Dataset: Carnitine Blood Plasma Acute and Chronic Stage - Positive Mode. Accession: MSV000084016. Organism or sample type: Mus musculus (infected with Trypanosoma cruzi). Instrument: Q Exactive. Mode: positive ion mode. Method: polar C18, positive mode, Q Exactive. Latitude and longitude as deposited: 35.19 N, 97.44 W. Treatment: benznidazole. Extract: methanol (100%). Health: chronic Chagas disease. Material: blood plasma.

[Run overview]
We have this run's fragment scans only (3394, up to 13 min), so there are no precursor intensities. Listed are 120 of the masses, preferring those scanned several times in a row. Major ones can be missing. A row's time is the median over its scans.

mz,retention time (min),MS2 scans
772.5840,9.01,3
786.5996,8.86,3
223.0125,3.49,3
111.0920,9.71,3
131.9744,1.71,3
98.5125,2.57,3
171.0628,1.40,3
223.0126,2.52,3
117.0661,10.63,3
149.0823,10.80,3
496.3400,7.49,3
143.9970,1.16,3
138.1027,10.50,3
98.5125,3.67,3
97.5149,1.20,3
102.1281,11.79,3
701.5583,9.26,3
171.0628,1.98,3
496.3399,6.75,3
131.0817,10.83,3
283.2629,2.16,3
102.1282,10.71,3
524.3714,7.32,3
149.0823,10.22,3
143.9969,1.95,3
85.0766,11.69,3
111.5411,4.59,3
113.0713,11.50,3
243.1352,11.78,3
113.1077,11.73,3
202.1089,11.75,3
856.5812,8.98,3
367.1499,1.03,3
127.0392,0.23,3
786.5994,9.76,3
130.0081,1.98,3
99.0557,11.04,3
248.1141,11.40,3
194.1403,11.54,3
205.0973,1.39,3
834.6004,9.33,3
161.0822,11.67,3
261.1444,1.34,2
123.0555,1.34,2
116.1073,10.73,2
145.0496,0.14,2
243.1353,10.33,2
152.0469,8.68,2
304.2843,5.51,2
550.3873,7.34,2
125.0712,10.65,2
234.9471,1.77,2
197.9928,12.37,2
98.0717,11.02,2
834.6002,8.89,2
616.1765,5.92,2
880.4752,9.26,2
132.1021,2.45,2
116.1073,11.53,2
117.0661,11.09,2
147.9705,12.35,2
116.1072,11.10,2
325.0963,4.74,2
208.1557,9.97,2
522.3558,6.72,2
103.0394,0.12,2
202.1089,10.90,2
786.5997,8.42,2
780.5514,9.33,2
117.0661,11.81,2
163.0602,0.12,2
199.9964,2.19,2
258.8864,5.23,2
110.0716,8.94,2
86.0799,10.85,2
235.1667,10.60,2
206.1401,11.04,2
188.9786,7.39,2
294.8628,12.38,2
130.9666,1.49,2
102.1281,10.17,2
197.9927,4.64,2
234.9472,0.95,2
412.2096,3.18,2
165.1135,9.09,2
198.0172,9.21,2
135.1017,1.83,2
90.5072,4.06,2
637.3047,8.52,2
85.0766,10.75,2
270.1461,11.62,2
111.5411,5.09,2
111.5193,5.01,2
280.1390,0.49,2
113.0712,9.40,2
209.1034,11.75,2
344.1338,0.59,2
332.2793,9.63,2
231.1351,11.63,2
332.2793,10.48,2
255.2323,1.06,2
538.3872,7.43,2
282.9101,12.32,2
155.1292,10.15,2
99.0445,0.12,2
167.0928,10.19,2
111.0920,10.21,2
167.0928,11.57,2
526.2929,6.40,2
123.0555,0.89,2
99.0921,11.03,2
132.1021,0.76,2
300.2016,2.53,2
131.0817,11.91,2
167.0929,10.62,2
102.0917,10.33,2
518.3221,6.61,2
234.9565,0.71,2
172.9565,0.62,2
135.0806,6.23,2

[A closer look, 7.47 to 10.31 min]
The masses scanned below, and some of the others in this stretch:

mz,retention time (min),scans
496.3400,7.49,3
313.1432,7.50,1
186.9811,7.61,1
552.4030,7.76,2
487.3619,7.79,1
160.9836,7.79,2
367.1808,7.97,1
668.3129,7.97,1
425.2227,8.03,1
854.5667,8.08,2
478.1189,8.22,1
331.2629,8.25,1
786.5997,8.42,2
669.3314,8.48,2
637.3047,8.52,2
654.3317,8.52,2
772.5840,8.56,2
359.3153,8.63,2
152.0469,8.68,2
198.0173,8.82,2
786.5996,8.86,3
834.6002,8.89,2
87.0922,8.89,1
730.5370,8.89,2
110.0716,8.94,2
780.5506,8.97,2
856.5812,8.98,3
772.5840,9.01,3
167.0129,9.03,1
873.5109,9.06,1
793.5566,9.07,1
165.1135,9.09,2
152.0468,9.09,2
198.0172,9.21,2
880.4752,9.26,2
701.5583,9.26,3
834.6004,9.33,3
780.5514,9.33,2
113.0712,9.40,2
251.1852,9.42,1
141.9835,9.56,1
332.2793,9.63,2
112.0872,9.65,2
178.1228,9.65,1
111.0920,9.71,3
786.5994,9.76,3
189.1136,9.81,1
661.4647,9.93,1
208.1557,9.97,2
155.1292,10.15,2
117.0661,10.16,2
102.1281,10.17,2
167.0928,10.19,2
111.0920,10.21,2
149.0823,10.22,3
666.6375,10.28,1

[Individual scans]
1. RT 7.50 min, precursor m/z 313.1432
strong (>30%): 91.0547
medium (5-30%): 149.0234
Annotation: Likely Benzyl butyl phthalate, CCCCOC(=O)c1ccccc1C(=O)OCc1ccccc1 or a close isomer (C19H20O4, [M+H]+). Estimated probability 0.85. Class: Benzene and substituted derivatives.
Peaks: 91.0547: C7H7+; 149.0234: C8H5O3+

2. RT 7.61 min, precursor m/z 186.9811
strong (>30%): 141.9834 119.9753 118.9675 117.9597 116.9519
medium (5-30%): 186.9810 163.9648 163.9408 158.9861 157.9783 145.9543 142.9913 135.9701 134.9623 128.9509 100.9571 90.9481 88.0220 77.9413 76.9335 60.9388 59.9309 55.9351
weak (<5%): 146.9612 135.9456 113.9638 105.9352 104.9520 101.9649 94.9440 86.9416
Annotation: Likely inorganic or metal-containing ion. Estimated probability 0.80.

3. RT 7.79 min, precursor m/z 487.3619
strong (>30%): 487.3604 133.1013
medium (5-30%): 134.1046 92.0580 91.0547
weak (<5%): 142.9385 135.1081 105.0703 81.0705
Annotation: By mass alone: 133.1013 C10H13+, 105.0703 C8H9+, 91.0547 C7H7+. Often a marker: 91.0547 (benzyl or tropylium); isomers are possible.

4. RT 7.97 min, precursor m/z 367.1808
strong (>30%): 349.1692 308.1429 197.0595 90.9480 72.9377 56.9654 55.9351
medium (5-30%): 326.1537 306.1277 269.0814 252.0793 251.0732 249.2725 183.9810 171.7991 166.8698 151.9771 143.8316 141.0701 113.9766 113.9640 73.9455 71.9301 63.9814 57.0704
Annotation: Probably not a sample metabolite as such: iron adduct ion, FeC18H33NO3+. Estimated probability 0.67.

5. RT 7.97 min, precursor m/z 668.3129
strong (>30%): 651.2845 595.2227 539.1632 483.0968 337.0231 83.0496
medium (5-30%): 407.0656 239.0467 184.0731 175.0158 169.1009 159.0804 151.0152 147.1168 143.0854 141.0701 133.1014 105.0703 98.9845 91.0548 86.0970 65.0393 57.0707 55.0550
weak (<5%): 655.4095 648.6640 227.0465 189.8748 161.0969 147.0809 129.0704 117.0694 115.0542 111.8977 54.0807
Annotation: By mass alone: 169.1009 C13H13+, 147.1168 C11H15+, 143.0854 C11H11+, 141.0701 C11H9+, 133.1014 C10H13+, 105.0703 C8H9+, 91.0548 C7H7+, 86.0970 C5H12N+, 83.0496 C5H7O+, 65.0393 C5H5+, 57.0707 C4H9+, 55.0550 C4H7+.

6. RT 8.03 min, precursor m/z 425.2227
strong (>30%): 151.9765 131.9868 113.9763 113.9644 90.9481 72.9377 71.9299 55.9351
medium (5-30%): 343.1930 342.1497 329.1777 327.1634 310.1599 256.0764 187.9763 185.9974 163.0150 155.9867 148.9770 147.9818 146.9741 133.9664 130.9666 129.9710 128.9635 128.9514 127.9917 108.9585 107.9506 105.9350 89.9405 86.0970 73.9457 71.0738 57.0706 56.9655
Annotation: By mass alone: 86.0970 C5H12N+, 57.0706 C4H9+.

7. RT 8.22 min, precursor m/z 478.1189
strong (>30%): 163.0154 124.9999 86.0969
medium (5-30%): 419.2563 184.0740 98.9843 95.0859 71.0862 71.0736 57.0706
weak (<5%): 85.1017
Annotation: By mass alone: 95.0859 C7H11+, 86.0969 C5H12N+, 71.0862 C5H11+, 57.0706 C4H9+.

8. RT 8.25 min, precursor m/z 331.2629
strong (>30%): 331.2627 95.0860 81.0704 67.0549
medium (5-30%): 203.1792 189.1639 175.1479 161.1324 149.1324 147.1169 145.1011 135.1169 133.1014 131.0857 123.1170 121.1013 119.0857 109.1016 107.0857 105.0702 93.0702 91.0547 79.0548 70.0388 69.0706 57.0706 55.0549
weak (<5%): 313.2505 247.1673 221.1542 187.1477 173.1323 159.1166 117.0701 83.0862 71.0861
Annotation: A weak lead: FA 22:4;O, C22H36O3, [M+H-H2O]+. Estimated probability 0.83.
Peaks: 55.0549: C4H7+; 57.0706: C4H9+; 67.0549: C5H7+; 69.0706: C5H9+; 71.0861: C5H11+; 79.0548: C6H7+; 81.0704: C6H9+; 83.0862: C6H11+; 91.0547: C7H7+; 93.0702: C7H9+; 95.0860: C7H11+; 105.0702: C8H9+; 107.0857: C8H11+; 109.1016: C8H13+; 117.0701: C9H9+; 119.0857: C9H11+; 121.1013: C9H13+; 123.1170: C9H15+; 131.0857: C10H11+; 133.1014: C10H13+; 135.1169: C10H15+; 145.1011: C11H13+; 147.1169: C11H15+; 149.1324: C11H17+; 159.1166: C12H15+; 161.1324: C12H17+; 173.1323: C13H17+; 175.1479: C13H19+; 187.1477: C14H19+; 189.1639: C14H21+; 203.1792: C15H23+; 221.1542: C14H21O2+; 331.2627: C22H35O2+ precursor

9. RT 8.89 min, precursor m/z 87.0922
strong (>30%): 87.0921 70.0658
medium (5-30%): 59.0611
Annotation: Ion C4H11N2+, likely [M+H]+ of C4H10N2; structure open. Estimated probability 0.82.
Peaks: 59.0611: C2H7N2+ (loss of C2H4); 70.0658: C4H8N+ (loss of NH3); 87.0921: C4H11N2+ precursor

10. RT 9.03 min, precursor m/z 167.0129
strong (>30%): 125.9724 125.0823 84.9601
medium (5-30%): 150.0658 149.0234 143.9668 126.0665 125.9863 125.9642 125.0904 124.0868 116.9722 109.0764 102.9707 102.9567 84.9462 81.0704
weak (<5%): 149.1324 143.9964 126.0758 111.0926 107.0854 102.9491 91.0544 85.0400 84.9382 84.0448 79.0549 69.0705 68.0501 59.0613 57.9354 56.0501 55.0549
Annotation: Likely inorganic or metal-containing ion. Estimated probability 0.80.

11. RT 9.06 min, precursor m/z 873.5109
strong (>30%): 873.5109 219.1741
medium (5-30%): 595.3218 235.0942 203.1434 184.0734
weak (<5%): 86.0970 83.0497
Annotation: By mass alone: 86.0970 C5H12N+, 83.0497 C5H7O+.

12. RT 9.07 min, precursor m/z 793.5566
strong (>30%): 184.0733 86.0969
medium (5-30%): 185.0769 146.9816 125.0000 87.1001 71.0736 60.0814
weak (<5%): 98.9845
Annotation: Ion formula probably C45H79NO8P+.

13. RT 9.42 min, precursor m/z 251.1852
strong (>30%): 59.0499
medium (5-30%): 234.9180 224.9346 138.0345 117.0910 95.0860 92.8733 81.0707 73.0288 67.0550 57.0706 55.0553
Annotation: Tentatively Tetrapropylene glycol, CC(O)COC(C)COC(C)COC(C)CO or a related isomer (C12H26O5, [M+H]+). Estimated probability 0.51. Class: Organooxygen compounds.
Peaks: 55.0553: C4H7+; 57.0706: C4H9+; 59.0499: C3H7O+; 67.0550: C5H7+; 73.0288: C3H5O2+; 81.0707: C6H9+; 95.0860: C7H11+; 117.0910: C6H13O2+
Chance of each structure for C12H26O5 [M+H]+: Tetrapropylene glycol, CC(O)COC(C)COC(C)COC(C)CO, p=37%; something else, p=63%

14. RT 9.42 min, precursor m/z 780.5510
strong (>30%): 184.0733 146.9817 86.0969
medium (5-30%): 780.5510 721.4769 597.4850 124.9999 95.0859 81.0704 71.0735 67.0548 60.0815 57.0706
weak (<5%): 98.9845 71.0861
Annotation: Ion formula probably C42H80NNaO8P+. Another ion of the same compound would help confirm this. Estimated probability 0.79.
Peaks: 57.0706: C4H9+; 60.0815: C3H10N+; 67.0548: C5H7+; 81.0704: C6H9+; 86.0969: C5H12N+; 95.0859: C7H11+; 146.9817: C2H5NaO4P+; 721.4769: C39H71NaO8P+ (loss of C3H9N); 780.5510: C42H80NNaO8P+ precursor

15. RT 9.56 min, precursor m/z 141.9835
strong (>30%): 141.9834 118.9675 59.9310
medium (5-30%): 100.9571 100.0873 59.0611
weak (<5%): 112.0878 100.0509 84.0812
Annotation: Not annotated.

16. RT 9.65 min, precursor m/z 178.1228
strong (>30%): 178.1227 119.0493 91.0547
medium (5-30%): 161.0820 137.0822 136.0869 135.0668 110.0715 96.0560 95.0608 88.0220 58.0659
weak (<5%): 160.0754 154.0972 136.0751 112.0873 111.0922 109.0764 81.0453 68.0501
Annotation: Ion formula probably C11H16NO+. The call may need more than this one scan. Estimated probability 0.74.
Peaks: 58.0659: C3H8N+; 68.0501: C4H6N+; 91.0547: C7H7+ (loss of C4H9NO); 119.0493: C8H7O+ (loss of C3H9N); 178.1227: C11H16NO+ precursor
Chance of each structure for C11H16NO [M]+: trimethyl(phenacyl)azanium, C[N+](C)(C)CC(=O)c1ccccc1, p=28%; (4-formylphenyl)methyl-trimethylazanium, C[N+](C)(C)Cc1ccc(C=O)cc1, p=4%; trimethyl-(2-oxo-1-phenylethyl)azanium, C[N+](C)(C)C(C=O)c1ccccc1, p=3%; something else, p=65%

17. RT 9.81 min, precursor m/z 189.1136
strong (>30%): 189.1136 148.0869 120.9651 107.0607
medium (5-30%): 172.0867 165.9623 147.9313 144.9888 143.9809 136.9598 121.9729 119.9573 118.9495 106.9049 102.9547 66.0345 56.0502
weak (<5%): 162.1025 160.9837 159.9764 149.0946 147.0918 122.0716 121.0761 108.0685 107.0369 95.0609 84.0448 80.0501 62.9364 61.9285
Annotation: Composition C10H13N4+; not identified further.

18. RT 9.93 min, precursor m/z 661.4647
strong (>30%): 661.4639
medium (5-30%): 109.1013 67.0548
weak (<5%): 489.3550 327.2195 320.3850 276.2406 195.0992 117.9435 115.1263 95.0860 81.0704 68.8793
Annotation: Ion formula probably C37H66NaO8+.
Peaks: 67.0548: C5H7+; 81.0704: C6H9+; 95.0860: C7H11+; 109.1013: C8H13+; 195.0992: C9H16NaO3+; 489.3550: C28H50NaO5+; 661.4639: C37H66NaO8+ precursor

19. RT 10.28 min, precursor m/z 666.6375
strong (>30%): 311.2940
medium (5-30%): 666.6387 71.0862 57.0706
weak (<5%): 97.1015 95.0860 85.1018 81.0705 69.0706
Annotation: Tentatively dimethylbis[2-(octadecanoyloxy)ethyl]azanium, CCCCCCCCCCCCCCCCCC(=O)OCC[N+](C)(C)CCOC(=O)CCCCCCCCCCCCCCCCC or a related isomer (C42H84NO4, [M]+). Estimated probability 0.59. Class: Fatty Acyls.
Peaks: 57.0706: C4H9+; 71.0862: C5H11+; 95.0860: C7H11+; 311.2940: C20H39O2+; 666.6387: C42H84NO4+ precursor

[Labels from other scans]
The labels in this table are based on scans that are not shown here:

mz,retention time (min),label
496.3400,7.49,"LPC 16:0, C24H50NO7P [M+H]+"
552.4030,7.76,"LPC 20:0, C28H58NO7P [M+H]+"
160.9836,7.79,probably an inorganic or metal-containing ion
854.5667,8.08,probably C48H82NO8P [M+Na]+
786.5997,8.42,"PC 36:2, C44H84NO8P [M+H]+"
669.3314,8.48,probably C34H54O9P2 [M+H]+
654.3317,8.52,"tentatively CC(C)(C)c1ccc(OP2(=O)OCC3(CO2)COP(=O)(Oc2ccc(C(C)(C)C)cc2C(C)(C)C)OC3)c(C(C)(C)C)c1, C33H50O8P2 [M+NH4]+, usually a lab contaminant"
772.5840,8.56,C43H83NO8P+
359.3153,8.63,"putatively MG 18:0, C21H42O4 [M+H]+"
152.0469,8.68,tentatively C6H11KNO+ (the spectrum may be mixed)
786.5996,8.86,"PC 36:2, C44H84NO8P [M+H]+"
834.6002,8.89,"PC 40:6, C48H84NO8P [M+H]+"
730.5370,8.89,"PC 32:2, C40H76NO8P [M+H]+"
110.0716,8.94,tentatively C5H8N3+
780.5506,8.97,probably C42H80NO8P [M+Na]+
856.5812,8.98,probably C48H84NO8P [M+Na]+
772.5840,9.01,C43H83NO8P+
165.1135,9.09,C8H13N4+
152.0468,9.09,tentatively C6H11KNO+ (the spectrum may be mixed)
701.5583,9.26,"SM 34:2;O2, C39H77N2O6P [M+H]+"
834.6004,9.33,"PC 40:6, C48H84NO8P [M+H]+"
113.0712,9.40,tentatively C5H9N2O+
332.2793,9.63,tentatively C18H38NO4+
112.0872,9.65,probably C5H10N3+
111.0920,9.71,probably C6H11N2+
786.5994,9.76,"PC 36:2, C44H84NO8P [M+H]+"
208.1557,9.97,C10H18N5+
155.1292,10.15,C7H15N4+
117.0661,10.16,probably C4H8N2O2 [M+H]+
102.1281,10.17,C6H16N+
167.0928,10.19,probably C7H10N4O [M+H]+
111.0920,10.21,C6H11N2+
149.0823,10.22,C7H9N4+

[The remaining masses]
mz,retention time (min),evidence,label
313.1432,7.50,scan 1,"likely Benzyl butyl phthalate or an isomer, C19H20O4 [M+H]+, usually a lab contaminant"
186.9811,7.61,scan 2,probably an inorganic or metal-containing ion
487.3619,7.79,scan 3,no label
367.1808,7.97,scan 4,probably an iron adduct ion
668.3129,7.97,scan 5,no label
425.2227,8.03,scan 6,no label
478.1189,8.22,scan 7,no label
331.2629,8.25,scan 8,"tentatively FA 22:4;O, C22H36O3 [M+H-H2O]+"
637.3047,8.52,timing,"probably [M+H]+ of the molecule that gives 654.3317 (C33H50O8P2), usually a lab contaminant"
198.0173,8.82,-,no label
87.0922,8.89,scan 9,probably C4H10N2 [M+H]+
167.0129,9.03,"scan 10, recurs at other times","probably an inorganic or metal-containing ion (perhaps background, or a peak's tail)"
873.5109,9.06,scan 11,no label
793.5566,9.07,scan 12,perhaps an isotope peak of C45H79NO8P+
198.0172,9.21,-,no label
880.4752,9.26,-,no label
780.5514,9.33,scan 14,tentatively C42H80NNaO8P+
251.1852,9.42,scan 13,"tentatively Tetrapropylene glycol or an isomer, C12H26O5 [M+H]+, usually a lab contaminant"
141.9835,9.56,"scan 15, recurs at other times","no label (perhaps background, or a peak's tail)"
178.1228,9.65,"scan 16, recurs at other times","tentatively C11H16NO+ (perhaps background, or a peak's tail)"
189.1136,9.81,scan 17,probably C10H13N4+
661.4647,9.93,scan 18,tentatively C37H66NaO8+
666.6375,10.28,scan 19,"tentatively dimethylbis[2-(octadecanoyloxy)ethyl]azanium or an isomer, C42H84NO4 [M]+, usually a lab contaminant"

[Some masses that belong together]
- At 8.52 min, 2 masses probably come from one molecule, tentatively CC(C)(C)c1ccc(OP2(=O)OCC3(CO2)COP(=O)(Oc2ccc(C(C)(C)C)cc2C(C)(C)C)OC3)c(C(C)(C)C)c1 (C33H50O8P2), usually a lab contaminant: 654.3317 [M+NH4]+ and 637.3047 [M+H]+.